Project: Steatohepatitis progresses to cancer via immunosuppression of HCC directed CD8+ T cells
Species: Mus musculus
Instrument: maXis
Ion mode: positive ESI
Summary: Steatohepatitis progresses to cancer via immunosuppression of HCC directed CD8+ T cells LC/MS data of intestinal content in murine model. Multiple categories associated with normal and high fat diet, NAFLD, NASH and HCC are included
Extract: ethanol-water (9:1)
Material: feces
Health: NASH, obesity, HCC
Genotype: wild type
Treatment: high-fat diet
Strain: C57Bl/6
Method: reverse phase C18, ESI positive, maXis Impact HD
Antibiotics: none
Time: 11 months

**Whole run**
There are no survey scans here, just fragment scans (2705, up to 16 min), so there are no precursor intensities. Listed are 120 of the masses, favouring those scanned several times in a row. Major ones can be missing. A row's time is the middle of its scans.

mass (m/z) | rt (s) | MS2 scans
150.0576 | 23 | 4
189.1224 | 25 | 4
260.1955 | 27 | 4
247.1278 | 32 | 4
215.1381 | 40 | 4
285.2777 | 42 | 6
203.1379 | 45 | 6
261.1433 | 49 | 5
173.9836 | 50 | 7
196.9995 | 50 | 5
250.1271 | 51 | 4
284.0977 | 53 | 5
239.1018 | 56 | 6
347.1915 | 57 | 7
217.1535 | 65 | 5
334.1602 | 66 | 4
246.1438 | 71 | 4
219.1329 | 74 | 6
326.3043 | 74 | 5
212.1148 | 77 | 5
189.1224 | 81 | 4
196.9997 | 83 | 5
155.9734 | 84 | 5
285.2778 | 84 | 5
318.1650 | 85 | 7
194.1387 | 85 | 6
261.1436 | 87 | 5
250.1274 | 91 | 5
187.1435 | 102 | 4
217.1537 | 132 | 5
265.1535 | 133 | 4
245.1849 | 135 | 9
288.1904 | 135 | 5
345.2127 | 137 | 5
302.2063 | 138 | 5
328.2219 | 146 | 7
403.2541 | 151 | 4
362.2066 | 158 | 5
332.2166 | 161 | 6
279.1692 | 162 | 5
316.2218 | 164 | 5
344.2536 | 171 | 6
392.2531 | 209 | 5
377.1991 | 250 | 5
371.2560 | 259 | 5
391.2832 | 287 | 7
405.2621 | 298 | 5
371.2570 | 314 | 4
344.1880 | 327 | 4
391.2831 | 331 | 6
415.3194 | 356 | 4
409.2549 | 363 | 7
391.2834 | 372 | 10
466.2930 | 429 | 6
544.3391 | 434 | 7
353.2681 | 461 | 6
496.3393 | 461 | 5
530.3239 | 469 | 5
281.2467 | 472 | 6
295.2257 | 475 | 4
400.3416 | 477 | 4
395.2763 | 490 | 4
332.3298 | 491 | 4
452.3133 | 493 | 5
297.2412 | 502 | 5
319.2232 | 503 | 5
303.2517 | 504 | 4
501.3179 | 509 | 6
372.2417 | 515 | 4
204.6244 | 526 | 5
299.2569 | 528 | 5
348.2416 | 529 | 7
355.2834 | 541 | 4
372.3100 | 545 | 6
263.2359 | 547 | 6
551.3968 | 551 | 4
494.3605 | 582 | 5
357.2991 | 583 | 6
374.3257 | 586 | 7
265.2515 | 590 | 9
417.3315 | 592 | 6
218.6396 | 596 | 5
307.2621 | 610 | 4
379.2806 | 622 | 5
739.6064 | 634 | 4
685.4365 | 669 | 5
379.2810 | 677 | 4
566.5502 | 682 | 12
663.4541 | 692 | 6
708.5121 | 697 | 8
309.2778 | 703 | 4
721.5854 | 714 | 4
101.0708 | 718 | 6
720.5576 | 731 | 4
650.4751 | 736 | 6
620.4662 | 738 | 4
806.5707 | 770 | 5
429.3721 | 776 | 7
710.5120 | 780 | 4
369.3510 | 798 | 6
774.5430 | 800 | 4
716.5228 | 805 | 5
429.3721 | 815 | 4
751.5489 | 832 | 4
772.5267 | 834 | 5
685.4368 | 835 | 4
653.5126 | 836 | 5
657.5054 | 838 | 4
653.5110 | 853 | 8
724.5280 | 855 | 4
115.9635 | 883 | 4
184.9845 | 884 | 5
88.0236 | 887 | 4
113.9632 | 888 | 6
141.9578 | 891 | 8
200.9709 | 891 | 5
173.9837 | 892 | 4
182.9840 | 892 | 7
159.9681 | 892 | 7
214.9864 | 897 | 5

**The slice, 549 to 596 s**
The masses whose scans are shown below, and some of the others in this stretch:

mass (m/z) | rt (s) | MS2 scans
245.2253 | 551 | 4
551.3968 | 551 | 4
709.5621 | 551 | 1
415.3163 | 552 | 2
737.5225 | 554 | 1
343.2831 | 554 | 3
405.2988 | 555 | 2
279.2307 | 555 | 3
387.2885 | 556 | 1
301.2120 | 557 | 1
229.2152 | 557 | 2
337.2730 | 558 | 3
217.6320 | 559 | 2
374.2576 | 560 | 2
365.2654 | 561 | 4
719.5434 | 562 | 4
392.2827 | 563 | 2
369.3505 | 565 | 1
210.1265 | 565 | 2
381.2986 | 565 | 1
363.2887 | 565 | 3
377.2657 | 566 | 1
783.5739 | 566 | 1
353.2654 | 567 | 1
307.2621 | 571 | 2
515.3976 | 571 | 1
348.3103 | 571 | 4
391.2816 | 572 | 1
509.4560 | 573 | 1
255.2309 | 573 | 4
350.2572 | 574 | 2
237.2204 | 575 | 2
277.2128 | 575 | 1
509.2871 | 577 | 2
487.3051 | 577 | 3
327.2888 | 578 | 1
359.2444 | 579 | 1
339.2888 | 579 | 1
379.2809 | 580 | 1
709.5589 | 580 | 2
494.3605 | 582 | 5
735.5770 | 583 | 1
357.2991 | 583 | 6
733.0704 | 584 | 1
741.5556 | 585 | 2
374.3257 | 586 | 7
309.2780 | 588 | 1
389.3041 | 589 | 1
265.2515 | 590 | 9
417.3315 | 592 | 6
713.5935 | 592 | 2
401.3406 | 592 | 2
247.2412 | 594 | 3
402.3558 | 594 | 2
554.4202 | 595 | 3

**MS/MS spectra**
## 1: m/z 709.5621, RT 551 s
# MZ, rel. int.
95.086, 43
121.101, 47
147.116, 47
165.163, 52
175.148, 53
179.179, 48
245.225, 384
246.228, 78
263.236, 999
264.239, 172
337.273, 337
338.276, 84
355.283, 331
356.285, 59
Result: Composition C42H77O8+; not identified further.
Annotated peaks: m/z 95.086 C7H11+; m/z 121.101 C9H13+; m/z 147.116 C11H15+; m/z 165.163 C12H21+; m/z 175.148 C13H19+; m/z 179.179 C13H23+; m/z 245.225 C18H29+; m/z 263.236 C18H31O+; m/z 337.273 C21H37O3+; m/z 355.283 C21H39O4+

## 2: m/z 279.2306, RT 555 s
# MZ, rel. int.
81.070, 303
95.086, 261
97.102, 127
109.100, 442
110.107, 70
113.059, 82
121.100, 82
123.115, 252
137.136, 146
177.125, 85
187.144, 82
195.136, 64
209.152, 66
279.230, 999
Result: Composition C18H31O2+; not identified further.
Annotated peaks: m/z 81.070 C6H9+ (loss of C12H22O2); m/z 95.086 C7H11+ (loss of C11H20O2); m/z 109.100 C8H13+ (loss of C10H18O2); m/z 113.059 C6H9O2+ (loss of C12H22); m/z 121.100 C9H13+ (loss of C9H18O2); m/z 123.115 C9H15+ (loss of C9H16O2); m/z 209.152 C13H21O2+ (loss of C5H10); m/z 279.230 C18H31O2+ (precursor)

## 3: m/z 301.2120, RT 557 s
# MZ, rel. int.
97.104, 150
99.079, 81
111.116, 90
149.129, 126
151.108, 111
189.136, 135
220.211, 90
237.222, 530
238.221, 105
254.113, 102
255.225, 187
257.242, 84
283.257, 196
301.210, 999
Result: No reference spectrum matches. No formula scored well. Small ions: 111.116 C8H15+.

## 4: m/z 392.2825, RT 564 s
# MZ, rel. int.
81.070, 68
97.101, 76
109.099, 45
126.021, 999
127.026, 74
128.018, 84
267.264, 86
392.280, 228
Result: Likely formula C20H41NO4S ([M+H]+, ion C20H42NO4S+).
Annotated peaks: m/z 81.070 C6H9+; m/z 97.101 C7H13+; m/z 126.021 C2H8NO3S+; m/z 392.280 C20H42NO4S+ (precursor)

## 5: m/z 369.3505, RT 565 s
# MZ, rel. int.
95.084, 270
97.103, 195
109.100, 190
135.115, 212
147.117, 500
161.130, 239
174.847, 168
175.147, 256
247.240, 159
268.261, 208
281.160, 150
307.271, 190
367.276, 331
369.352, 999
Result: Ion formula probably C27H45+.

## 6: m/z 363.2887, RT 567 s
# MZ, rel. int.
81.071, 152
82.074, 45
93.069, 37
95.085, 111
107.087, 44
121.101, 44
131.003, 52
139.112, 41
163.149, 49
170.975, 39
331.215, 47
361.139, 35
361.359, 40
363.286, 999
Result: Ion formula probably C23H39O3+.

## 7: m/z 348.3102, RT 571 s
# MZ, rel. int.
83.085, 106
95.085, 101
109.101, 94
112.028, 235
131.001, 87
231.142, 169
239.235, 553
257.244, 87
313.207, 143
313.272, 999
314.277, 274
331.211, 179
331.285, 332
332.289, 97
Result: A weak lead: MG 16:0, C19H38O4, [M+NH4]+.
Annotated peaks: m/z 83.085 C6H11+; m/z 95.085 C7H11+; m/z 109.101 C8H13+; m/z 239.235 C16H31O+; m/z 313.272 C19H37O3+ (loss of H2O + NH3); m/z 331.285 C19H39O4+ (loss of NH3)

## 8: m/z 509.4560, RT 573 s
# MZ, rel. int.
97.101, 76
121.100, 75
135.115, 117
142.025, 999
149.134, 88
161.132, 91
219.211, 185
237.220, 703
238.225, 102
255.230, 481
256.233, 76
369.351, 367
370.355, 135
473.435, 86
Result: Composition C32H61O4+; not identified further.

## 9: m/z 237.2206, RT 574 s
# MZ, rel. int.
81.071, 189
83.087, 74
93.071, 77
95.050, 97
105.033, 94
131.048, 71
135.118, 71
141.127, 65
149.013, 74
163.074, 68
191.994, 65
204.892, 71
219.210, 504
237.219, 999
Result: Composition C16H29O+; not identified further. A better scan would help confirm this.

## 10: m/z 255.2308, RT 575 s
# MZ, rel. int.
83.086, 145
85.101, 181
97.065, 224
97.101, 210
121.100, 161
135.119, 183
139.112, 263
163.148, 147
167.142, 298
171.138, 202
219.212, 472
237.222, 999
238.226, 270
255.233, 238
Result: Composition C16H31O2+; not identified further.
Annotated peaks: m/z 83.086 C6H11+ (loss of C10H20O2); m/z 85.101 C6H13+ (loss of C10H18O2); m/z 97.065 C6H9O+ (loss of C10H22O); m/z 97.101 C7H13+ (loss of C9H18O2); m/z 121.100 C9H13+; m/z 139.112 C9H15O+ (loss of C7H16O); m/z 167.142 C11H19O+ (loss of C5H12O); m/z 171.138 C10H19O2+ (loss of C6H12); m/z 219.212 C16H27+ (loss of 2 H2O); m/z 237.222 C16H29O+ (loss of H2O); m/z 255.233 C16H31O2+ (precursor)

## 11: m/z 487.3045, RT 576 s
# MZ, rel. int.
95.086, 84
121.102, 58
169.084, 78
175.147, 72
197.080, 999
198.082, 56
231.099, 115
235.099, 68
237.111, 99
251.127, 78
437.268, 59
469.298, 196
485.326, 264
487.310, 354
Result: Composition C29H43O6+; not identified further.
Annotated peaks: m/z 95.086 C7H11+; m/z 121.102 C9H13+; m/z 169.084 C9H13O3+; m/z 175.147 C13H19+; m/z 197.080 C10H13O4+; m/z 231.099 C14H15O3+; m/z 237.111 C13H17O4+; m/z 251.127 C14H19O4+; m/z 437.268 C28H37O4+

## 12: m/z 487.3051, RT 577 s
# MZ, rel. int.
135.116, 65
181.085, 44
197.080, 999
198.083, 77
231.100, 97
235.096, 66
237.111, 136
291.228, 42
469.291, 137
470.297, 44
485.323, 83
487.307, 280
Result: Ion formula probably C29H43O6+.
Annotated peaks: m/z 135.116 C10H15+; m/z 181.085 C10H13O3+; m/z 197.080 C10H13O4+; m/z 231.100 C14H15O3+; m/z 235.096 C13H15O4+; m/z 237.111 C13H17O4+; m/z 469.291 C29H41O5+ (loss of H2O); m/z 487.307 C29H43O6+ (precursor)

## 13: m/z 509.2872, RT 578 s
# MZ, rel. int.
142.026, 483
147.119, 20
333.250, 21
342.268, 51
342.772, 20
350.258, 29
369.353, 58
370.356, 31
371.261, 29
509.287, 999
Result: Ion formula probably C29H42NaO6+. Another ion of the same compound would help confirm this.
Annotated peaks: m/z 142.026 C6H6O4+•; m/z 509.287 C29H42NaO6+ (precursor)

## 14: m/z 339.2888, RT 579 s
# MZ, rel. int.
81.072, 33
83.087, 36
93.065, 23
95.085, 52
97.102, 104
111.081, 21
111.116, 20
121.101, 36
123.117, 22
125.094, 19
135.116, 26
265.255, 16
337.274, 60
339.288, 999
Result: Composition C21H39O3+; not identified further. Likely class: Glycerolipids. Possibly formed in the source.
Annotated peaks: m/z 95.085 C7H11+; m/z 97.102 C7H13+; m/z 111.081 C7H11O+; m/z 111.116 C8H15+; m/z 121.101 C9H13+; m/z 123.117 C9H15+; m/z 135.116 C10H15+; m/z 339.288 C21H39O3+ (precursor)

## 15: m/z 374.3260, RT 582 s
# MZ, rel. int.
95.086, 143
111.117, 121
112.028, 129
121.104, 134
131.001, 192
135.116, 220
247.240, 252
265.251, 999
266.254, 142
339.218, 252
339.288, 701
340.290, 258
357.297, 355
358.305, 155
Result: Probably MG 18:1, C21H40O4, as [M+NH4]+.
Annotated peaks: m/z 95.086 C7H11+; m/z 111.117 C8H15+; m/z 135.116 C10H15+; m/z 247.240 C18H31+; m/z 265.251 C18H33O+; m/z 339.288 C21H39O3+ (loss of H2O + NH3); m/z 357.297 C21H41O4+ (loss of NH3)

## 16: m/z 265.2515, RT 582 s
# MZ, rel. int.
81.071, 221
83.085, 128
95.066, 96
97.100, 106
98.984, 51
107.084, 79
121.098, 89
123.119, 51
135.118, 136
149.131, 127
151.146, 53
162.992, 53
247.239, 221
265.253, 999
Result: Composition C18H33O+; not identified further. A better scan would help confirm this.

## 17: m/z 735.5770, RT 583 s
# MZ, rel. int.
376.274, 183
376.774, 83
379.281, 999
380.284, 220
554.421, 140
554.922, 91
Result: Comes out with scan 15, and together they fit one molecule, C21H40O4, as [M+NH4]+ there and [2M+Na]+ here. The ion is then C42H80NaO8+.

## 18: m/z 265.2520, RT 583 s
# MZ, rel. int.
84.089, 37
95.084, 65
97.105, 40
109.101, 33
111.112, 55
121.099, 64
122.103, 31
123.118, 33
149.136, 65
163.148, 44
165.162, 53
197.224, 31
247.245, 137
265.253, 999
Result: Composition C18H33O+; not identified further. Possibly formed in the source.

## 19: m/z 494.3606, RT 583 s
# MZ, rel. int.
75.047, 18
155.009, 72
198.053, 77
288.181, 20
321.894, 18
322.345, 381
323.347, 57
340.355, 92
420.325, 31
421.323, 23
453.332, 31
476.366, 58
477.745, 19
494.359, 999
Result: Probably LPE O-20:1, C25H52NO6P, as [M+H]+.
Annotated peaks: m/z 155.009 C3H8O5P+; m/z 322.345 C22H44N+ (loss of C3H9O6P); m/z 340.355 C22H46NO+ (loss of C3H7O5P); m/z 420.325 C22H47NO4P+ (loss of C3H6O2); m/z 453.332 C23H50O6P+ (loss of C2H3N); m/z 494.359 C25H53NO6P+ (precursor)

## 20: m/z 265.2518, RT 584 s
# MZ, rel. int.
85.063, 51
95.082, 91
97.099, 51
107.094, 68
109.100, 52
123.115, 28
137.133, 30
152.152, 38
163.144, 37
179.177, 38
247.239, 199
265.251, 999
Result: Composition C18H33O+; not identified further. Possibly formed in the source.

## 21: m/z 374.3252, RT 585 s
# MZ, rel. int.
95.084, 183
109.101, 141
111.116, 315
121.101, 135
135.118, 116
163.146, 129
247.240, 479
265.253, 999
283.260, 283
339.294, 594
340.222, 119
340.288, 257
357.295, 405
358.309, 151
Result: Probably MG 18:1, C21H40O4, as [M+NH4]+.
Annotated peaks: m/z 95.084 C7H11+; m/z 109.101 C8H13+; m/z 111.116 C8H15+; m/z 121.101 C9H13+; m/z 247.240 C18H31+; m/z 265.253 C18H33O+

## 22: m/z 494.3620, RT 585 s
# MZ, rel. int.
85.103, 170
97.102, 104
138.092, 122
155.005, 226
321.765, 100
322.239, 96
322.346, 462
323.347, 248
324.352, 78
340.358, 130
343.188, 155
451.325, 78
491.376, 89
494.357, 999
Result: Composition C25H53NO6P+; not identified further. A better scan would help confirm this.

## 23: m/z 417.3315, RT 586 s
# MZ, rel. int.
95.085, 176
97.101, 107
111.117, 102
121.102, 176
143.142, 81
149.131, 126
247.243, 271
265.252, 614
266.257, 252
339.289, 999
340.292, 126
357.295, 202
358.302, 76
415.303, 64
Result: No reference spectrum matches. No formula scored well. Small ions: 121.102 C9H13+, 111.117 C8H15+, 97.101 C7H13+.

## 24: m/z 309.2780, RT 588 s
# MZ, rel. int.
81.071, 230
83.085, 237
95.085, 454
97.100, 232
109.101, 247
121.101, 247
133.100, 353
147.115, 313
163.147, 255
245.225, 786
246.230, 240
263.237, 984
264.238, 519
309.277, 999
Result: Likely formula C20H36O2 ([M+H]+, ion C20H37O2+). Likely class: Fatty Acyls.
Annotated peaks: m/z 83.085 C6H11+; m/z 95.085 C7H11+; m/z 109.101 C8H13+; m/z 121.101 C9H13+ (loss of C11H24O2); m/z 133.100 C10H13+; m/z 147.115 C11H15+; m/z 163.147 C12H19+ (loss of C8H18O2); m/z 245.225 C18H29+; m/z 263.237 C18H31O+ (loss of C2H6O); m/z 309.277 C20H37O2+ (precursor)

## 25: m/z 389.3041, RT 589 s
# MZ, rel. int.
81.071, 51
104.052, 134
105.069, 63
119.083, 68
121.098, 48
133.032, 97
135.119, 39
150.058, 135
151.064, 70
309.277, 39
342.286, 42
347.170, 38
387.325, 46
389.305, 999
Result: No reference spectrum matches. No formula scored well. Small ions: 81.071 C6H9+.

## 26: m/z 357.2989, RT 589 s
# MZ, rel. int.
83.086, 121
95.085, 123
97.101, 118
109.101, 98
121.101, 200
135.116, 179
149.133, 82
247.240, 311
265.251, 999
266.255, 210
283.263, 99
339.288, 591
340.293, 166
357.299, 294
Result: Elutes with scan 15, and the two masses fit one molecule, C21H40O4, as [M+NH4]+ there and [M+H]+ here. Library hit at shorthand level: MG 18:1 | C21H40O4 | [M+H]+.
Annotated peaks: m/z 83.086 C6H11+; m/z 95.085 C7H11+; m/z 97.101 C7H13+; m/z 109.101 C8H13+; m/z 121.101 C9H13+; m/z 135.116 C10H15+; m/z 149.133 C11H17+; m/z 247.240 C18H31+; m/z 265.251 C18H33O+ (loss of C3H8O3); m/z 283.263 C18H35O2+ (loss of C3H6O2); m/z 339.288 C21H39O3+ (loss of H2O); m/z 357.299 C21H41O4+ (precursor)

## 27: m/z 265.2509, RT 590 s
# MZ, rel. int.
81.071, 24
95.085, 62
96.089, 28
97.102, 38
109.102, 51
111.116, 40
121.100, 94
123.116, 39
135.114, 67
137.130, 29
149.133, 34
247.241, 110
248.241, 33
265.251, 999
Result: Composition C18H33O+; not identified further. Likely class: Fatty Acyls. Possibly formed in the source.
Annotated peaks: m/z 95.085 C7H11+ (loss of C11H22O); m/z 97.102 C7H13+ (loss of C11H20O); m/z 111.116 C8H15+ (loss of C10H18O); m/z 121.100 C9H13+ (loss of C9H20O); m/z 123.116 C9H15+ (loss of C9H18O); m/z 149.133 C11H17+ (loss of C7H16O); m/z 247.241 C18H31+ (loss of H2O); m/z 265.251 C18H33O+ (precursor)

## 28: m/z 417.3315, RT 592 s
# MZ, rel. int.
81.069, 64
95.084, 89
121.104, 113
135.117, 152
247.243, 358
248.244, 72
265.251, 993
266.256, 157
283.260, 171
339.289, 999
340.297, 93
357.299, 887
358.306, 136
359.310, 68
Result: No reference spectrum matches. Ranked ion formulas (unconfirmed): C22H45N2O5+ 0.26. Small ions: 135.117 C10H15+.

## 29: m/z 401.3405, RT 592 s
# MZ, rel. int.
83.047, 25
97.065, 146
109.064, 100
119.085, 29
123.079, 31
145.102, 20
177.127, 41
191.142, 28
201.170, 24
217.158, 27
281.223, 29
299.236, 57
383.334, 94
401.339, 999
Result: Likely formula C27H44O2 ([M+H]+, ion C27H45O2+). Likely class: Steroids and steroid derivatives.
Ranked candidates for C27H44O2 [M+H]+: CC(C)CC(O)CC(C)C1CCC2C3CCC4=CC(=O)CCC4(C)C3CCC12C: 0.24; CC(C)CCC(O)C(C)C1CCC2C3CCC4=CC(=O)CCC4(C)C3CCC12C: 0.08; CC(C)CCCC(C)C1(O)CCC2C3CCC4=CC(=O)CCC4(C)C3CCC21C: 0.05; CC(C)C(O)CCC(C)C1CCC2C3CCC4=CC(=O)CCC4(C)C3CCC12C (in silico): 0.03; none of these: 0.60
Annotated peaks: m/z 97.065 C6H9O+; m/z 109.064 C7H9O+; m/z 119.085 C9H11+; m/z 123.079 C8H11O+; m/z 177.127 C12H17O+; m/z 191.142 C13H19O+; m/z 217.158 C15H21O+ (loss of C12H24O); m/z 299.236 C21H31O+ (loss of C6H14O); m/z 401.339 C27H45O2+ (precursor)

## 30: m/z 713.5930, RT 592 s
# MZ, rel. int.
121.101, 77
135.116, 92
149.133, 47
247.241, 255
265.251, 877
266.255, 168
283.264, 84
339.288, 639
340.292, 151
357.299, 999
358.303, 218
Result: Composition C42H81O8+; not identified further. Likely class: Glycerolipids.
Annotated peaks: m/z 121.101 C9H13+; m/z 135.116 C10H15+; m/z 149.133 C11H17+; m/z 247.241 C18H31+; m/z 265.251 C18H33O+; m/z 283.264 C18H35O2+; m/z 339.288 C21H39O3+; m/z 357.299 C21H41O4+

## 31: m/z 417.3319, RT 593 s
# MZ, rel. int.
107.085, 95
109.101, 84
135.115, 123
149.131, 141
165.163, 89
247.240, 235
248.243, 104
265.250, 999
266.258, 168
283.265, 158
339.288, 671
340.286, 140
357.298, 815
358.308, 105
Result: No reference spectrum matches. Ranked ion formulas (unconfirmed): C22H45N2O5+ 0.14. Small ions: 109.101 C8H13+, 107.085 C8H11+.

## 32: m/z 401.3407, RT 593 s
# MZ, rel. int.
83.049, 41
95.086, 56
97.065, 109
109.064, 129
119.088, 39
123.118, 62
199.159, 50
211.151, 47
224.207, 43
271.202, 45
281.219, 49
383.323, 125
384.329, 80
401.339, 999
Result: Composition C27H45O2+; not identified further.

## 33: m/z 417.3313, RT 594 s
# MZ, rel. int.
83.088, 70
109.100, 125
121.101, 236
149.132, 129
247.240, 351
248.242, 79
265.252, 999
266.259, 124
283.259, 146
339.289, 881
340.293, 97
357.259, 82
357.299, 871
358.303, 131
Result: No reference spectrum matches. Ranked ion formulas (unconfirmed): C22H45N2O5+ 0.24. Small ions: 149.132 C11H17+, 121.101 C9H13+.

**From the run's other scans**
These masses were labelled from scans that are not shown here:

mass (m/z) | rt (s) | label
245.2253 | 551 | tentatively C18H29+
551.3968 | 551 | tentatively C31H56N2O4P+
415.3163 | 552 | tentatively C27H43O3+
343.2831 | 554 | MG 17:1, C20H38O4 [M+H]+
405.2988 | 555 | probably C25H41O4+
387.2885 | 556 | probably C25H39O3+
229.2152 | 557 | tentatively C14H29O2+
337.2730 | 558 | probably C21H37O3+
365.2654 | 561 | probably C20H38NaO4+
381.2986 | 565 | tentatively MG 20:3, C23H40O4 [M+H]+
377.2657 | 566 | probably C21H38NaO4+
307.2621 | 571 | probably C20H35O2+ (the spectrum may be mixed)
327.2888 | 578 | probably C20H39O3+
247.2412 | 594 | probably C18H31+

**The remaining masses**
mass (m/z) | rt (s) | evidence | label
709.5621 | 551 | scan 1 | C42H77O8+
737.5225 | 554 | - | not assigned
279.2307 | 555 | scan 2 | C18H31O2+
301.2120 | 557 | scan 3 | not assigned
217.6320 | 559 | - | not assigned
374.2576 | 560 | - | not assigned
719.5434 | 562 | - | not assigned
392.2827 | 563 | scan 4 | probably C20H41NO4S [M+H]+
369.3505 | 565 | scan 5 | tentatively C27H45+
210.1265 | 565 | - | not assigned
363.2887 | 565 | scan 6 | tentatively C23H39O3+
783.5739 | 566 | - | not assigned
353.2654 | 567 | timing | probably [M+Na]+ of the molecule that gives 348.3103 (tentatively MG 16:0)
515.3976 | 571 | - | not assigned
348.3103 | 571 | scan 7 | tentatively MG 16:0, C19H38O4 [M+NH4]+
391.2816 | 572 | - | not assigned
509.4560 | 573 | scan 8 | probably C32H61O4+
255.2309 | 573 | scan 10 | C16H31O2+
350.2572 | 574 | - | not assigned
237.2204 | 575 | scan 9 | probably C16H29O+
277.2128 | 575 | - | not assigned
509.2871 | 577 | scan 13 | tentatively C29H42NaO6+
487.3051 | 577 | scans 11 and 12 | C29H43O6+
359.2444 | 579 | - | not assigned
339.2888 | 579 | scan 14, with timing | probably [M+H-H2O]+ of the molecule that gives 357.2991 (putatively MG 18:1)
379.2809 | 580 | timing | probably [M+Na]+ of the molecule that gives 357.2991 (putatively MG 18:1)
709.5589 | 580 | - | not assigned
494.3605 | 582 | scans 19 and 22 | likely LPE O-20:1, C25H52NO6P [M+H]+
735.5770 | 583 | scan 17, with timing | probably [2M+Na]+ of the molecule that gives 357.2991 (putatively MG 18:1)
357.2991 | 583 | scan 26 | putatively MG 18:1, C21H40O4 [M+H]+
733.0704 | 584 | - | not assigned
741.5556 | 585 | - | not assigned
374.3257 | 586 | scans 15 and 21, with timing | probably [M+NH4]+ of the molecule that gives 357.2991 (putatively MG 18:1)
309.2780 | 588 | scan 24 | probably C20H36O2 [M+H]+
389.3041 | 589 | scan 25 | not assigned
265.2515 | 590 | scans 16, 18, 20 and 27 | probably C18H33O+
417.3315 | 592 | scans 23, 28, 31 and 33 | not assigned
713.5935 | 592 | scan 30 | C42H81O8+
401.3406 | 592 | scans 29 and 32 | probably C27H44O2 [M+H]+
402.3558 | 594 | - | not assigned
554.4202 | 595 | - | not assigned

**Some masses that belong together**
- At 571 s, 2 masses probably come from one molecule, tentatively MG 16:0 (C19H38O4): 348.3103 [M+NH4]+ and 353.2654 [M+Na]+.
- At 583 s, 5 masses probably come from one molecule, putatively MG 18:1 (C21H40O4): 357.2991 [M+H]+, 379.2809 [M+Na]+, 374.3257 [M+NH4]+, 339.2888 [M+H-H2O]+ and 735.5770 [2M+Na]+.